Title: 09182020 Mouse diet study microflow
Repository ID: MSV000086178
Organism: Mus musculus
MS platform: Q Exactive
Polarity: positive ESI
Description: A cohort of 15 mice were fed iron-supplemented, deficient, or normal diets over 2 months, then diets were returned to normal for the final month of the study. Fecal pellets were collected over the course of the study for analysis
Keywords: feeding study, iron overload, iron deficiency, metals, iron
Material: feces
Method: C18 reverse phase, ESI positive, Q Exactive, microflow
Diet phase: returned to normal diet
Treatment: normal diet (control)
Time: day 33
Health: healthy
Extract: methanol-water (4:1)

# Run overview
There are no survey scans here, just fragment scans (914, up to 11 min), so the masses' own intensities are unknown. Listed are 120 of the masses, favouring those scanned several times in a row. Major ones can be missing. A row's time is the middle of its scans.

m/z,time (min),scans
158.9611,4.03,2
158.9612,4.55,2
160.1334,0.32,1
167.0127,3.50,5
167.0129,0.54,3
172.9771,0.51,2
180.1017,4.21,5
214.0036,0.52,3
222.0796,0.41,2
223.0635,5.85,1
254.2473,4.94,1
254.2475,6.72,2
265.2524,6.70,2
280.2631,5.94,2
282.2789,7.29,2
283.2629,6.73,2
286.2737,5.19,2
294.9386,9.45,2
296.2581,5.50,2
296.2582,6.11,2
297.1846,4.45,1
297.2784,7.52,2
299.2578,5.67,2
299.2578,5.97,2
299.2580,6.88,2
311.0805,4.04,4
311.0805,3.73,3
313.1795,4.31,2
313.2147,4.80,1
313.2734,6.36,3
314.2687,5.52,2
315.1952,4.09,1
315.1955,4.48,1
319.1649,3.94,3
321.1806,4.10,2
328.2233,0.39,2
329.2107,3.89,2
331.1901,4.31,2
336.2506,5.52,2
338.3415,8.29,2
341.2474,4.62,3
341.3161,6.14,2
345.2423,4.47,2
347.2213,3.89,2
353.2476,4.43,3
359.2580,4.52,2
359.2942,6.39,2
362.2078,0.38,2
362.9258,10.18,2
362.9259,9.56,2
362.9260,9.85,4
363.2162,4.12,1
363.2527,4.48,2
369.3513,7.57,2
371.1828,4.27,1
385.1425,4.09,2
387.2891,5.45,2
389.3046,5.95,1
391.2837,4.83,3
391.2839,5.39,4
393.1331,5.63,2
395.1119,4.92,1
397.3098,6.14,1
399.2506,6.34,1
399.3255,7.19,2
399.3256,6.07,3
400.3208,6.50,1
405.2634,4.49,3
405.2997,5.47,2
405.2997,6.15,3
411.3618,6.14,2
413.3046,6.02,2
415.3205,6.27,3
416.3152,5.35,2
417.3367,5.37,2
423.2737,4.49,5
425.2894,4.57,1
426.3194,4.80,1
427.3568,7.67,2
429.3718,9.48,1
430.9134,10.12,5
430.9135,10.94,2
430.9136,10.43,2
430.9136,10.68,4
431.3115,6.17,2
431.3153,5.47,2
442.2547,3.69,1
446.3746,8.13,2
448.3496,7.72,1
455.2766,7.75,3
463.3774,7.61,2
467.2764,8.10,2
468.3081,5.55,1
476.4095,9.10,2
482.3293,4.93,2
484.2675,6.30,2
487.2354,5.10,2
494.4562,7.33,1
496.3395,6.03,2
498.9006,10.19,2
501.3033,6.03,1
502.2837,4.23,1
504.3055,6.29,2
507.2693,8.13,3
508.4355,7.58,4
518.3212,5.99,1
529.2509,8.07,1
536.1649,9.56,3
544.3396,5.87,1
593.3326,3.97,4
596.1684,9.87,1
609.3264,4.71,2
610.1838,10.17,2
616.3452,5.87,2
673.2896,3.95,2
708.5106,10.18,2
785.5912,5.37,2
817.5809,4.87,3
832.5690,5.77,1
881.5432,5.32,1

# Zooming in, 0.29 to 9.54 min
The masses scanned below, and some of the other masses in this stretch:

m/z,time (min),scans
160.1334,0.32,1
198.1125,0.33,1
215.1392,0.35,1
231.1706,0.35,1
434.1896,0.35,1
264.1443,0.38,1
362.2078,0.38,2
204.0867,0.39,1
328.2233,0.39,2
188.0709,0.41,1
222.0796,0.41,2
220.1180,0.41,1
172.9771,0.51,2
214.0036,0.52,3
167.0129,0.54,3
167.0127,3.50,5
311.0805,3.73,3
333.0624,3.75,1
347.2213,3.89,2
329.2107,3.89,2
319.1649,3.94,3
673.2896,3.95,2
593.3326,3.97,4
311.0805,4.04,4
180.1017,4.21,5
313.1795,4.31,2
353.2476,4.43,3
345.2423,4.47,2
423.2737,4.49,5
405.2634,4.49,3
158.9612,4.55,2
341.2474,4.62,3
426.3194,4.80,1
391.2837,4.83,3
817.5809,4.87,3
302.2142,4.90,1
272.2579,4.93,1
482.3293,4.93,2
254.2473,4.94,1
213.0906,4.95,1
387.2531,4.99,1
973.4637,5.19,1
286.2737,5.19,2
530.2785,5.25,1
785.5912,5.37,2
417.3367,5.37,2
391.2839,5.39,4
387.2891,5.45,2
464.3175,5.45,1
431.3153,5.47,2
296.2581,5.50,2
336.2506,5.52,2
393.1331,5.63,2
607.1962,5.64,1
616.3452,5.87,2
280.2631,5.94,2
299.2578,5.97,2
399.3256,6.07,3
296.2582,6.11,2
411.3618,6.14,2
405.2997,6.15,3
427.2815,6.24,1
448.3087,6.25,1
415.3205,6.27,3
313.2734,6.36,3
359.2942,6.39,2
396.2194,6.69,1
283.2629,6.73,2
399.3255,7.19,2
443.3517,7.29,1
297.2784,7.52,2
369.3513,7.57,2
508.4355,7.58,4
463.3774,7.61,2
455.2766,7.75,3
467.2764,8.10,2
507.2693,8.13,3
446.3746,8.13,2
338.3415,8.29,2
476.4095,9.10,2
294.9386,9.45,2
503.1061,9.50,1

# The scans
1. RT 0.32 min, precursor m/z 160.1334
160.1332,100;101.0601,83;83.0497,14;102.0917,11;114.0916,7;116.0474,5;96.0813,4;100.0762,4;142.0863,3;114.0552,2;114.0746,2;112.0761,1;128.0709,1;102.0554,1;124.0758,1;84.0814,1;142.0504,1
The ion is C8H18NO2+.
Ranked candidates for C8H18NO2 [M]+:
(2-hydroxy-4-oxopentyl)-trimethylazanium, CC(=O)CC(O)C[N+](C)(C)C, p=0.46
something else, p=0.54
Peaks:
83.0497 C5H7O+
96.0813 C6H10N+
100.0762 C5H10NO+ loss of C3H8O
101.0601 C5H9O2+ loss of C3H9N
102.0917 C5H12NO+ loss of C3H6O
114.0916 C6H12NO+ loss of C2H6O
160.1332 C8H18NO2+ precursor

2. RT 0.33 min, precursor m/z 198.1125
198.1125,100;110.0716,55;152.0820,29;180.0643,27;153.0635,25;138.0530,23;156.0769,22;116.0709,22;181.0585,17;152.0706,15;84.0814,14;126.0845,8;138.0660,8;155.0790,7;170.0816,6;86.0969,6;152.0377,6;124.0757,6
Ion formula probably C10H16NO3+.

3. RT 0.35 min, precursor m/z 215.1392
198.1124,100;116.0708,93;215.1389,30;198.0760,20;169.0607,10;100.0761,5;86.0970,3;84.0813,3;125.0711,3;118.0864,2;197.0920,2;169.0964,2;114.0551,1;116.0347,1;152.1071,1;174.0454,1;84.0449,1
The ion is C10H19N2O3+. Class: Carboxylic acids and derivatives.
Peaks:
100.0761 C5H10NO+
116.0708 C5H10NO2+ loss of C5H9NO
198.1124 C10H16NO3+ loss of NH3
215.1389 C10H19N2O3+ precursor

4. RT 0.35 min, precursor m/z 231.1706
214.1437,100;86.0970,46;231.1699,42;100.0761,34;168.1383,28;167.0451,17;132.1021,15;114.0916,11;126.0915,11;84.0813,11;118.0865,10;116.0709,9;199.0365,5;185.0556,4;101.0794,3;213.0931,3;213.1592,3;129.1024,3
Ion C11H23N2O3+, likely [M+H]+ of C11H22N2O3; structure open. Class: Carboxylic acids and derivatives.
Ranked candidates for C11H22N2O3 [M+H]+:
2-(5-aminopentanoylamino)-4-methylpentanoic acid, CC(C)CC(NC(=O)CCCCN)C(=O)O, p=0.39
something else, p=0.61
Peaks:
84.0813 C5H10N+
86.0970 C5H12N+
100.0761 C5H10NO+
114.0916 C6H12NO+
116.0709 C5H10NO2+
118.0865 C5H12NO2+
126.0915 C7H12NO+
132.1021 C6H14NO2+ loss of C5H9NO
168.1383 C10H18NO+ loss of CH5NO2
214.1437 C11H20NO3+ loss of NH3
231.1699 C11H23N2O3+ precursor

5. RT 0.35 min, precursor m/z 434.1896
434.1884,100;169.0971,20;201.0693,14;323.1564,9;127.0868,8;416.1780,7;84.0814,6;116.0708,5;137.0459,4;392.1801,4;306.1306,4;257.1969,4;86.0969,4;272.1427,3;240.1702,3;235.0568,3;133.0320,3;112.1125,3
Ion formula probably C17H32N5O4S2+.
Peaks:
84.0814 C5H10N+
86.0969 C5H12N+
112.1125 C7H14N+
116.0708 C5H10NO2+
127.0868 C6H11N2O+
133.0320 C5H9O2S+
169.0971 C8H13N2O2+
235.0568 C8H15N2O2S2+
240.1702 C12H22N3O2+
257.1969 C12H25N4O2+
272.1427 C12H22N3O2S+
306.1306 C12H24N3O2S2+
323.1564 C12H27N4O2S2+
416.1780 C17H30N5O3S2+ loss of H2O
434.1884 C17H32N5O4S2+ precursor

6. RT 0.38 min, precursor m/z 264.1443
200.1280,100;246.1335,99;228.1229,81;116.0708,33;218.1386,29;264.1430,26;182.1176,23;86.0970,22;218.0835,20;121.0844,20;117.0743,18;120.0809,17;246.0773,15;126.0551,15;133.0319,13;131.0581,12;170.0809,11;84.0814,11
Ion C11H22NO6+, likely [M+H]+ of C11H21NO6; structure open. Class: Carboxylic acids and derivatives.
Ranked candidates for C11H21NO6 [M+H]+:
CC(C)CC(NCC(=O)C(O)C(O)CO)C(=O)O, p=0.18
something else, p=0.82
Peaks:
84.0814 C5H10N+
86.0970 C5H12N+
116.0708 C5H10NO2+
120.0809 C8H10N+
126.0551 C6H8NO2+
170.0809 C8H12NO3+
182.1176 C10H16NO2+
200.1280 C10H18NO3+ loss of CH2O2 + H2O
218.1386 C10H20NO4+ loss of CH2O2
228.1229 C11H18NO4+ loss of 2 H2O
246.1335 C11H20NO5+ loss of H2O
264.1430 C11H22NO6+ precursor

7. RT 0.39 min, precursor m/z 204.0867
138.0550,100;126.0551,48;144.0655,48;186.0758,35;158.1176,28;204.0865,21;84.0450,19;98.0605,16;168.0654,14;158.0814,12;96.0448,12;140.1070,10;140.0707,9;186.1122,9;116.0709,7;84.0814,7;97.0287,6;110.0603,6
The ion is C8H14NO5+.
Peaks:
84.0450 C4H6NO+
84.0814 C5H10N+
96.0448 C5H6NO+
97.0287 C5H5O2+
98.0605 C5H8NO+
110.0603 C6H8NO+ loss of C2H6O4
116.0709 C5H10NO2+ loss of C3H4O3
126.0551 C6H8NO2+ loss of C2H6O3
138.0550 C7H8NO2+
140.0707 C7H10NO2+ loss of CH2O2 + H2O
144.0655 C6H10NO3+ loss of C2H4O2
158.0814 C7H12NO3+ loss of CH2O2
168.0654 C8H10NO3+ loss of 2 H2O
186.0758 C8H12NO4+ loss of H2O
204.0865 C8H14NO5+ precursor

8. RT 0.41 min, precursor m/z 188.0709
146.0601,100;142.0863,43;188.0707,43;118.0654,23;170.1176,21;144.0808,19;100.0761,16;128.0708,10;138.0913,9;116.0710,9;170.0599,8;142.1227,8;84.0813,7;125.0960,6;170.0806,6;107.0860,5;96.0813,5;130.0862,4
The ion is C11H10NO2+.
Peaks:
118.0654 C8H8N+ loss of C3H2O2
144.0808 C10H10N+ loss of CO2
146.0601 C9H8NO+ loss of C2H2O
170.0599 C11H8NO+ loss of H2O
188.0707 C11H10NO2+ precursor

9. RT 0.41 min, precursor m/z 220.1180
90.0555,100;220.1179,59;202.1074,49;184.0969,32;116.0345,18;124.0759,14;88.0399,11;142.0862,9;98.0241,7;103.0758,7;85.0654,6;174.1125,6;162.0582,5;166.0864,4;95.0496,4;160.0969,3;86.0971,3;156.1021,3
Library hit: pantothenic acid; C9H17NO5; [M+H]+; C(CC(=O)O)NC(=O)C(O)C(C)(C)CO. Class: Organic oxygen compounds > Organooxygen compounds.
Peaks:
85.0654 C5H9O+
86.0971 C5H12N+
90.0555 C3H8NO2+
95.0496 C6H7O+
98.0241 C4H4NO2+
103.0758 C5H11O2+ (piece *C(O)C(C)(C)CO)
116.0345 C4H6NO3+ (piece *C(=O)NCCC(=O)O)
124.0759 C7H10NO+
142.0862 C7H12NO2+ loss of C2H6O3
156.1021 C8H14NO2+ loss of CH2O2 + H2O
160.0969 C7H14NO3+ (piece *CNC(=O)C(O)C(C)(C)CO)
166.0864 C9H12NO2+ loss of 3 H2O
174.1125 C8H16NO3+ loss of CH2O2
184.0969 C9H14NO3+ loss of 2 H2O
202.1074 C9H16NO4+ loss of H2O
220.1179 C9H18NO5+ precursor

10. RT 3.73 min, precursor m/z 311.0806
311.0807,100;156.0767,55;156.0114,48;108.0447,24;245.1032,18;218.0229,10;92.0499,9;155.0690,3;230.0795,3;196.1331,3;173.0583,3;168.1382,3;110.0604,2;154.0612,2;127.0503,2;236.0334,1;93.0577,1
Putatively Sulfadimethoxine (C12H14N4O4S, [M+H]+): COc1cc(NS(=O)(=O)c2ccc(N)cc2)nc(OC)n1. (Benzenoids > Benzene and substituted derivatives).
Peaks:
92.0499 C6H6N+ (piece *c1ccc(N)cc1)
108.0447 C6H6NO+
110.0604 C6H8NO+
127.0503 C5H7N2O2+
154.0612 C6H8N3O2+ (piece *Nc1cc(OC)nc(OC)n1)
156.0114 C6H6NO2S+ (piece *S(=O)(=O)c1ccc(N)cc1)
156.0767 C6H10N3O2+ (piece *Nc1cc(OC)nc(OC)n1)
218.0229 C6H8N3O4S+ (piece *S(=O)(=O)Nc1cc(OC)nc(OC)n1)
245.1032 C12H13N4O2+ loss of H2O2S
311.0807 C12H15N4O4S+ precursor

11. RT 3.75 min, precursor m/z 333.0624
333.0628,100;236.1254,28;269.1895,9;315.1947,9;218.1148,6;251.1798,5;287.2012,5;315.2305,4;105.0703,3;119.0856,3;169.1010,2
Comes out with scan 10, and the two masses fit one molecule, C12H14N4O4S, as [M+H]+ there and [M+Na]+ here. That would make the ion C12H14N4NaO4S+.

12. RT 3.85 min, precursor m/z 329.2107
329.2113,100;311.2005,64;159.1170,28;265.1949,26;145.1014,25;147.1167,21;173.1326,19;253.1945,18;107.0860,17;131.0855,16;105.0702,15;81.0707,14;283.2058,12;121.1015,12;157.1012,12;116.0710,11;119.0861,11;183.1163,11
The ion is C21H29O3+.
Peaks:
81.0707 C6H9+
105.0702 C8H9+
107.0860 C8H11+
119.0861 C9H11+
121.1015 C9H13+
131.0855 C10H11+
145.1014 C11H13+
147.1167 C11H15+
157.1012 C12H13+
159.1170 C12H15+
173.1326 C13H17+
183.1163 C14H15+
253.1945 C19H25+ loss of C2H4O3
265.1949 C20H25+ loss of CH2O2 + H2O
283.2058 C20H27O+ loss of CH2O2
311.2005 C21H27O2+ loss of H2O
329.2113 C21H29O3+ precursor

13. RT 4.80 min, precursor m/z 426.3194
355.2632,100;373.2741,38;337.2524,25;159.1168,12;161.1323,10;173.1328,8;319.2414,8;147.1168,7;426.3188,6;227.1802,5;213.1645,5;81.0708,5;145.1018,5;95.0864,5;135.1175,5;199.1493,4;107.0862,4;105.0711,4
[M+NH4]+ of C24H40O5, probably Muricholic acid, CC(CCC(=O)O)C1CCC2C3C(O)C(O)C4CC(O)CCC4(C)C3CCC12C. Class: Steroids and steroid derivatives.
Ranked candidates for C24H40O5 [M+NH4]+:
Muricholic acid, CC(CCC(=O)O)C1CCC2C3C(O)C(O)C4CC(O)CCC4(C)C3CCC12C, p=0.73
CC(CCC(=O)O)C1CCC2C3C(O)CC4CC(O)CCC4(C)C3C(O)CC12C, p=0.05
something else, p=0.22
Peaks:
81.0708 C6H9+
95.0864 C7H11+
135.1175 C10H15+
145.1018 C11H13+
147.1168 C11H15+
159.1168 C12H15+
161.1323 C12H17+
173.1328 C13H17+
199.1493 C15H19+
213.1645 C16H21+
227.1802 C17H23+
337.2524 C24H33O+
355.2632 C24H35O2+
373.2741 C24H37O3+ loss of 2 H2O + NH3
426.3188 C24H44NO5+ precursor

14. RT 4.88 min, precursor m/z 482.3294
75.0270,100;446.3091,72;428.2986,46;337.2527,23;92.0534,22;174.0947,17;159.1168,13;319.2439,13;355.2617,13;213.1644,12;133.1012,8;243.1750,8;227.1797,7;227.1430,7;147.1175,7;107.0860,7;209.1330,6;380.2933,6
Ion C27H48NO4S+, likely [M+H]+ of C27H47NO4S; structure open. Class: Steroids and steroid derivatives.
Ranked candidates for C27H47NO4S [M+H]+:
CSCCNC(=O)CCC(C)C1CCC2C3C(O)CC4CC(O)CCC4(C)C3CC(O)C12C, p=0.45
CSCCNC(=O)CCC(C)C1CCC2C3C(O)C(O)C4CC(O)CCC4(C)C3CCC12C, p=0.14
CSCCNC(=O)CCC(C)C1C(O)CC2C3C(O)CC4CC(O)CCC4(C)C3CCC21C (in silico), p=0.03
something else, p=0.38
Peaks:
75.0270 C3H7S+
92.0534 C3H10NS+
107.0860 C8H11+
133.1012 C10H13+
147.1175 C11H15+
159.1168 C12H15+
174.0947 C8H16NOS+
209.1330 C16H17+
213.1644 C16H21+
227.1430 C16H19O+
227.1797 C17H23+
243.1750 C17H23O+
337.2527 C24H33O+
428.2986 C27H42NOS+ loss of 3 H2O
446.3091 C27H44NO2S+ loss of 2 H2O

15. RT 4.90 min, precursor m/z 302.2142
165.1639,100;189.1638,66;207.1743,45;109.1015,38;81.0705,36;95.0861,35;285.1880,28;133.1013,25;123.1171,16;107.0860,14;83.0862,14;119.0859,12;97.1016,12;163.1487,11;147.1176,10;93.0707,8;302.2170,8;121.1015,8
Ion formula probably C16H32NO2S+.
Peaks:
81.0705 C6H9+
83.0862 C6H11+
93.0707 C7H9+
95.0861 C7H11+
97.1016 C7H13+
107.0860 C8H11+
109.1015 C8H13+
119.0859 C9H11+
121.1015 C9H13+
123.1171 C9H15+
133.1013 C10H13+
147.1176 C11H15+
163.1487 C12H19+
165.1639 C12H21+
189.1638 C14H21+
207.1743 C14H23O+
285.1880 C16H29O2S+ loss of NH3
302.2170 C16H32NO2S+ precursor

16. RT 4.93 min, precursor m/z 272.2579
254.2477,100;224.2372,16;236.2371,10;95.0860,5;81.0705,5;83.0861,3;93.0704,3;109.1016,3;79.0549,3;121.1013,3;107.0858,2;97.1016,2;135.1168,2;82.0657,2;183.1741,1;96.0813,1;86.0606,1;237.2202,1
Ion C16H34NO2+, likely [M+H]+ of C16H33NO2; structure open.
Peaks:
81.0705 C6H9+
95.0860 C7H11+
224.2372 C15H30N+ loss of CH4O2
236.2371 C16H30N+ loss of 2 H2O
254.2477 C16H32NO+ loss of H2O

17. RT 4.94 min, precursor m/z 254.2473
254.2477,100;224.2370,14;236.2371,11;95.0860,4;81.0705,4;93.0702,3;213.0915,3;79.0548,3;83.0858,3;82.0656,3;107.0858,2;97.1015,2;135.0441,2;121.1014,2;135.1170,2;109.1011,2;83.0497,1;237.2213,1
Appears at about the same time as scan 16, and together they fit one molecule, C16H33NO2, as [M+H]+ there and [M+H-H2O]+ here. So this ion is probably C16H32NO+.
Peaks:
79.0548 C6H7+
81.0705 C6H9+
82.0656 C5H8N+
83.0497 C5H7O+
83.0858 C6H11+
93.0702 C7H9+
95.0860 C7H11+
97.1015 C7H13+
107.0858 C8H11+
109.1011 C8H13+
121.1014 C9H13+
135.1170 C10H15+
224.2370 C15H30N+ loss of CH2O
236.2371 C16H30N+ loss of H2O
237.2213 C16H29O+ loss of NH3
254.2477 C16H32NO+ precursor

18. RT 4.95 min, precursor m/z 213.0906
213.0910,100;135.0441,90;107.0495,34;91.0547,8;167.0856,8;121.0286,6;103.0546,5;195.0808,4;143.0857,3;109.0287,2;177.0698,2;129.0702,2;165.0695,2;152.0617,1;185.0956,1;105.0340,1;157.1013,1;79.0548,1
The ion is C14H13O2+. Class: Stilbenes.
Peaks:
91.0547 C7H7+
103.0546 C8H7+
107.0495 C7H7O+
121.0286 C7H5O2+ loss of C7H8
135.0441 C8H7O2+ loss of C6H6
167.0856 C13H11+ loss of CH2O2
195.0808 C14H11O+ loss of H2O
213.0910 C14H13O2+ precursor

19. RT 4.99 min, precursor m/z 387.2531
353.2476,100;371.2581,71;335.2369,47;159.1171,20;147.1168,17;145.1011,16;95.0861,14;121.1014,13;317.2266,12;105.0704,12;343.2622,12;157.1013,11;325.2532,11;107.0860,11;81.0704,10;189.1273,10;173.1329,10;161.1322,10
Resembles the [M+H]+ spectrum of a known compound (CC(CCC(=O)O)C1CCC2C3C(=O)CC4CC(=O)CCC4(C)C3CCC12C, m/z 389.2686); the precursor differs by -H2. That gives C24H34O4 ([M+H]+). Reads as two fewer hydrogens (one more ring or double bond). Treat the relationship as a lead only.
Peaks:
81.0704 C6H9+
95.0861 C7H11+
105.0704 C8H9+
107.0860 C8H11+
121.1014 C9H13+
145.1011 C11H13+
147.1168 C11H15+
157.1013 C12H13+
159.1171 C12H15+
173.1329 C13H17+
189.1273 C13H17O+

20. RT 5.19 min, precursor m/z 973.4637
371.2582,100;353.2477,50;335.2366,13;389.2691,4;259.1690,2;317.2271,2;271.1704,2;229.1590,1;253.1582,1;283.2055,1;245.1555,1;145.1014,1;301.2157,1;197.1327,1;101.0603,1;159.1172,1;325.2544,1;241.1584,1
Ion C48H77O16S2+, likely [2M+H]+ of C24H38O8S; structure open. Class: Steroids and steroid derivatives. This ion alone may not settle the call.
Peaks:
335.2366 C24H31O+
353.2477 C24H33O2+
371.2582 C24H35O3+

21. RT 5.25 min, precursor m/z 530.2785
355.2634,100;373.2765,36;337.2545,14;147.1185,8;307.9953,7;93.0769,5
Ion formula probably C26H44NO8S+.
Peaks:
355.2634 C24H35O2+
373.2765 C21H41O3S+

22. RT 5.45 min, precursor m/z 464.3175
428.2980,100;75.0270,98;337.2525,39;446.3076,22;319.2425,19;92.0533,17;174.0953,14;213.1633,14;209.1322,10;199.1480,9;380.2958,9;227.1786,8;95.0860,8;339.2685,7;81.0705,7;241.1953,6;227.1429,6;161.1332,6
[M+H-H2O]+ of C27H47NO4S; best candidate, uncertain: CSCCNC(=O)CCC(C)C1CCC2C3C(O)CC4CC(O)CCC4(C)C3CC(O)C12C. Class: Steroids and steroid derivatives.
Ranked candidates for C27H47NO4S [M+H-H2O]+:
CSCCNC(=O)CCC(C)C1CCC2C3C(O)CC4CC(O)CCC4(C)C3CC(O)C12C, p=0.56
CSCCNC(=O)CCC(C)C1CCC2C3C(O)C(O)C4CC(O)CCC4(C)C3CCC12C, p=0.09
something else, p=0.35
Peaks:
75.0270 C3H7S+
81.0705 C6H9+
92.0533 C3H10NS+
95.0860 C7H11+
161.1332 C12H17+
174.0953 C8H16NOS+
199.1480 C15H19+
209.1322 C16H17+
213.1633 C16H21+
227.1429 C16H19O+
241.1953 C18H25+
319.2425 C24H31+
337.2525 C24H33O+
339.2685 C24H35O+
380.2958 C26H38NO+
428.2980 C27H42NOS+ loss of 2 H2O

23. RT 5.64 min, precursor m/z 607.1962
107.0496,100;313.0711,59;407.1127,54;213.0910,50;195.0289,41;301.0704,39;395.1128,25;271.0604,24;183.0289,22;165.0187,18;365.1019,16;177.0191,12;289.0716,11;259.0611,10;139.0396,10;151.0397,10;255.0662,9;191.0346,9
Ion C36H31O9+, likely [M+H]+ of C36H30O9; structure open.
Peaks:
107.0496 C7H7O+
139.0396 C7H7O3+
151.0397 C8H7O3+
165.0187 C8H5O4+
177.0191 C9H5O4+
183.0289 C8H7O5+
191.0346 C10H7O4+
195.0289 C9H7O5+
213.0910 C14H13O2+
255.0662 C15H11O4+
259.0611 C14H11O5+
271.0604 C15H11O5+
289.0716 C15H13O6+
301.0704 C16H13O6+
313.0711 C17H13O6+
365.1019 C21H17O6+
395.1128 C22H19O7+
407.1127 C23H19O7+

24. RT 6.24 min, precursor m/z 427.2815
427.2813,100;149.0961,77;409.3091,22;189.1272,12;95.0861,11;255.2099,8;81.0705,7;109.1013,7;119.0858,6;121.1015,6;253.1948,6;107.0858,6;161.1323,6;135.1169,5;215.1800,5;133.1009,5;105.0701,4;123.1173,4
Ion C25H40NaO4+, likely [M+Na]+ of C25H40O4; structure open.
Peaks:
81.0705 C6H9+
95.0861 C7H11+
105.0701 C8H9+
107.0858 C8H11+
109.1013 C8H13+
119.0858 C9H11+
121.1015 C9H13+
123.1173 C9H15+
133.1009 C10H13+
135.1169 C10H15+
149.0961 C10H13O+
161.1323 C12H17+
189.1272 C13H17O+
215.1800 C16H23+
253.1948 C19H25+
427.2813 C25H40NaO4+ precursor

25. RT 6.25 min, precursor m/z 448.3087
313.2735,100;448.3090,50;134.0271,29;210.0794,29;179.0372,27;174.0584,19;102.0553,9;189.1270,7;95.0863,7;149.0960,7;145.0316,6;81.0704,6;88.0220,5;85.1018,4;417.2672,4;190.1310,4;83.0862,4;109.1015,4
Ion C23H46NO5S+, likely [M+H]+ of C23H45NO5S; structure open. Class: Carboxylic acids and derivatives.
Peaks:
81.0704 C6H9+
85.1018 C6H13+
88.0220 C3H6NS+
95.0863 C7H11+
102.0553 C4H8NO2+
134.0271 C4H8NO2S+
145.0316 C6H9O2S+
149.0960 C10H13O+
174.0584 C7H12NO2S+
179.0372 C6H11O4S+
189.1270 C13H17O+
210.0794 C7H16NO4S+
313.2735 C19H37O3+
417.2672 C22H41O5S+ loss of CH5N
448.3090 C23H46NO5S+ precursor

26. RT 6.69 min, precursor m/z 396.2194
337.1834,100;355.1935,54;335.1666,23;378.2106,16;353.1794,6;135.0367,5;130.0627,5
Tentative formulas, best first: C21H34NO4S+ 0.56. The first would be C21H33NO4S as [M+H]+. Assuming C21H34NO4S+: peaks explained: 378.2106 C21H32NO3S+, 355.1935 C19H31O4S+, 353.1794 C19H29O4S+, 337.1834 C19H29O3S+. Neutral losses: H2O to 378.2106.

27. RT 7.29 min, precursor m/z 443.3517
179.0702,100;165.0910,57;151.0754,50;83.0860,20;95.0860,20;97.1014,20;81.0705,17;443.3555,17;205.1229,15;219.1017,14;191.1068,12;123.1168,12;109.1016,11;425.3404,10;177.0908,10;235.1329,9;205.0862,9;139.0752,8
The ion is C29H47O3+. Class: Prenol lipids.
Peaks:
81.0705 C6H9+
83.0860 C6H11+
95.0860 C7H11+
97.1014 C7H13+
109.1016 C8H13+
123.1168 C9H15+
139.0752 C8H11O2+
151.0754 C9H11O2+
165.0910 C10H13O2+
177.0908 C11H13O2+
179.0702 C10H11O3+
191.1068 C12H15O2+
205.0862 C12H13O3+
205.1229 C13H17O2+
219.1017 C13H15O3+
235.1329 C14H19O3+
443.3555 C29H47O3+ precursor

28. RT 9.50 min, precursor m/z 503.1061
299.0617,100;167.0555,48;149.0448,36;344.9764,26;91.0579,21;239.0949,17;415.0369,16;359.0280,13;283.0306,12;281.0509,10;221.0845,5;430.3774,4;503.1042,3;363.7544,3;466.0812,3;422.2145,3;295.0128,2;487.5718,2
Reads as siloxane background ion.

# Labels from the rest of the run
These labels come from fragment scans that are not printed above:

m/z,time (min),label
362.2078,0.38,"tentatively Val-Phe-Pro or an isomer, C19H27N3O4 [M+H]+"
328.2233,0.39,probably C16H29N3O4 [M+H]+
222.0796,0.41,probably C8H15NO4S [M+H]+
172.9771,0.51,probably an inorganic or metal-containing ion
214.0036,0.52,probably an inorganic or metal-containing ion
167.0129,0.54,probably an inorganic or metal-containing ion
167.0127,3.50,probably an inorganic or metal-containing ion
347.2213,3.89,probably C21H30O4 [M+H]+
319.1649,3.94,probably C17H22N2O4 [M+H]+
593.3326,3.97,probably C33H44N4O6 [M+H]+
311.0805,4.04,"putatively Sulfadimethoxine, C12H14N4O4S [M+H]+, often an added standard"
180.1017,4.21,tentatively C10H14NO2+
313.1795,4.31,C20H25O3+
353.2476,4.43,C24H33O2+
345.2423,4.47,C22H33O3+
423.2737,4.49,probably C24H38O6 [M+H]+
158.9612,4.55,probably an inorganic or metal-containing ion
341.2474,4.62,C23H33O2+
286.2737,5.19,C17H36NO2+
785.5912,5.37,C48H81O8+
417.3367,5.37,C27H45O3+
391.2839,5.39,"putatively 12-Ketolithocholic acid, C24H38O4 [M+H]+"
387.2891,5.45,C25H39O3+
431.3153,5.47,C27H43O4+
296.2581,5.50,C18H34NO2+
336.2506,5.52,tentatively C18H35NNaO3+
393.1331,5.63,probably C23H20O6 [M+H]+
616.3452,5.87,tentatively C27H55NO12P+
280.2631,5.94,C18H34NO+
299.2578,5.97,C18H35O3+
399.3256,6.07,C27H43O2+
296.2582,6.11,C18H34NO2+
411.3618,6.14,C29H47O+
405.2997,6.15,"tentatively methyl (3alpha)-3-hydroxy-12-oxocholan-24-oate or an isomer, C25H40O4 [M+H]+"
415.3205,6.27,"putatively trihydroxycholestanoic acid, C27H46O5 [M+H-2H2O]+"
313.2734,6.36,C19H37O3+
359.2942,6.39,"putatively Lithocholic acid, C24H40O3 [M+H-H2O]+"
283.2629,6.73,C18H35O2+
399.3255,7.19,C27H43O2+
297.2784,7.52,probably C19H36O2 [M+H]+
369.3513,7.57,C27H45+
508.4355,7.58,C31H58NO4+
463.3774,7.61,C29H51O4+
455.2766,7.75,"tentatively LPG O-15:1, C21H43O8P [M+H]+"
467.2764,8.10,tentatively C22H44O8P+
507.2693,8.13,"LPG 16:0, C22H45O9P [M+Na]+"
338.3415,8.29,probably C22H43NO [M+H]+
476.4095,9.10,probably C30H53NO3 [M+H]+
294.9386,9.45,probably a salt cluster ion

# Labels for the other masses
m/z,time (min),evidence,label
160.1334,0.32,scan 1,C8H18NO2+
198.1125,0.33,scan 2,tentatively C10H16NO3+
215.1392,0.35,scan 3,C10H19N2O3+
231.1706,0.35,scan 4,probably C11H22N2O3 [M+H]+
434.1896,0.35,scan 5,tentatively C17H32N5O4S2+
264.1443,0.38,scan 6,probably C11H21NO6 [M+H]+
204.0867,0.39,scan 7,C8H14NO5+
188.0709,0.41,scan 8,C11H10NO2+
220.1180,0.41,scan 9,"putatively pantothenic acid, C9H17NO5 [M+H]+"
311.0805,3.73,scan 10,"putatively Sulfadimethoxine, C12H14N4O4S [M+H]+, often an added standard"
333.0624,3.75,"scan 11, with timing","probably [M+Na]+ of the molecule that gives 311.0805 (putatively Sulfadimethoxine), often an added standard"
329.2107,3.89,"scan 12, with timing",probably [M+H-H2O]+ of the molecule that gives 347.2213 (C21H30O4)
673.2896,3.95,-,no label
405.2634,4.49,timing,probably [M+H-H2O]+ of the molecule that gives 423.2737 (C24H38O6)
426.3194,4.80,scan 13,"likely Muricholic acid, C24H40O5 [M+NH4]+"
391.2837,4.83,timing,probably [M+H-H2O]+ of the molecule that gives 426.3194 (likely Muricholic acid)
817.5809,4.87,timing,probably [2M+H]+ of the molecule that gives 426.3194 (likely Muricholic acid)
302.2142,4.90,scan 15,tentatively C16H32NO2S+
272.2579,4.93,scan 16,probably C16H33NO2 [M+H]+
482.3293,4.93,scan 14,probably C27H47NO4S [M+H]+
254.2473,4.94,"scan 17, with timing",probably [M+H-H2O]+ of the molecule that gives 272.2579 (C16H33NO2)
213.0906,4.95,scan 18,C14H13O2+
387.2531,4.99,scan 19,probably C24H34O4 [M+H]+
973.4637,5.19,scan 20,probably C24H38O8S [2M+H]+
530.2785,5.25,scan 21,tentatively C26H44NO8S+
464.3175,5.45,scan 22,"tentatively CSCCNC(=O)CCC(C)C1CCC2C3C(O)CC4CC(O)CCC4(C)C3CC(O)C12C, C27H47NO4S [M+H-H2O]+"
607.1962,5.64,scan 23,probably C36H30O9 [M+H]+
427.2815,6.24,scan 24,probably C25H40O4 [M+Na]+
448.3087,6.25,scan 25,probably C23H45NO5S [M+H]+
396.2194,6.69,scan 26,no label
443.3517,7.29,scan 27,C29H47O3+
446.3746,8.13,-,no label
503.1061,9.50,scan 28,probably a siloxane background ion

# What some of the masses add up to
- At 3.73 min, 2 masses probably come from one molecule, putatively Sulfadimethoxine (C12H14N4O4S), often an added standard: 311.0805 [M+H]+ and 333.0624 [M+Na]+.
- At 3.89 min, 2 masses probably come from one molecule, C21H30O4: 347.2213 [M+H]+ and 329.2107 [M+H-H2O]+.
- At 4.49 min, 2 masses probably come from one molecule, C24H38O6: 423.2737 [M+H]+ and 405.2634 [M+H-H2O]+.
- At 4.80 min, 3 masses probably come from one molecule, likely Muricholic acid (C24H40O5): 426.3194 [M+NH4]+, 391.2837 [M+H-H2O]+ and 817.5809 [2M+H]+.
- At 4.93 min, 2 masses probably come from one molecule, C16H33NO2: 272.2579 [M+H]+ and 254.2473 [M+H-H2O]+.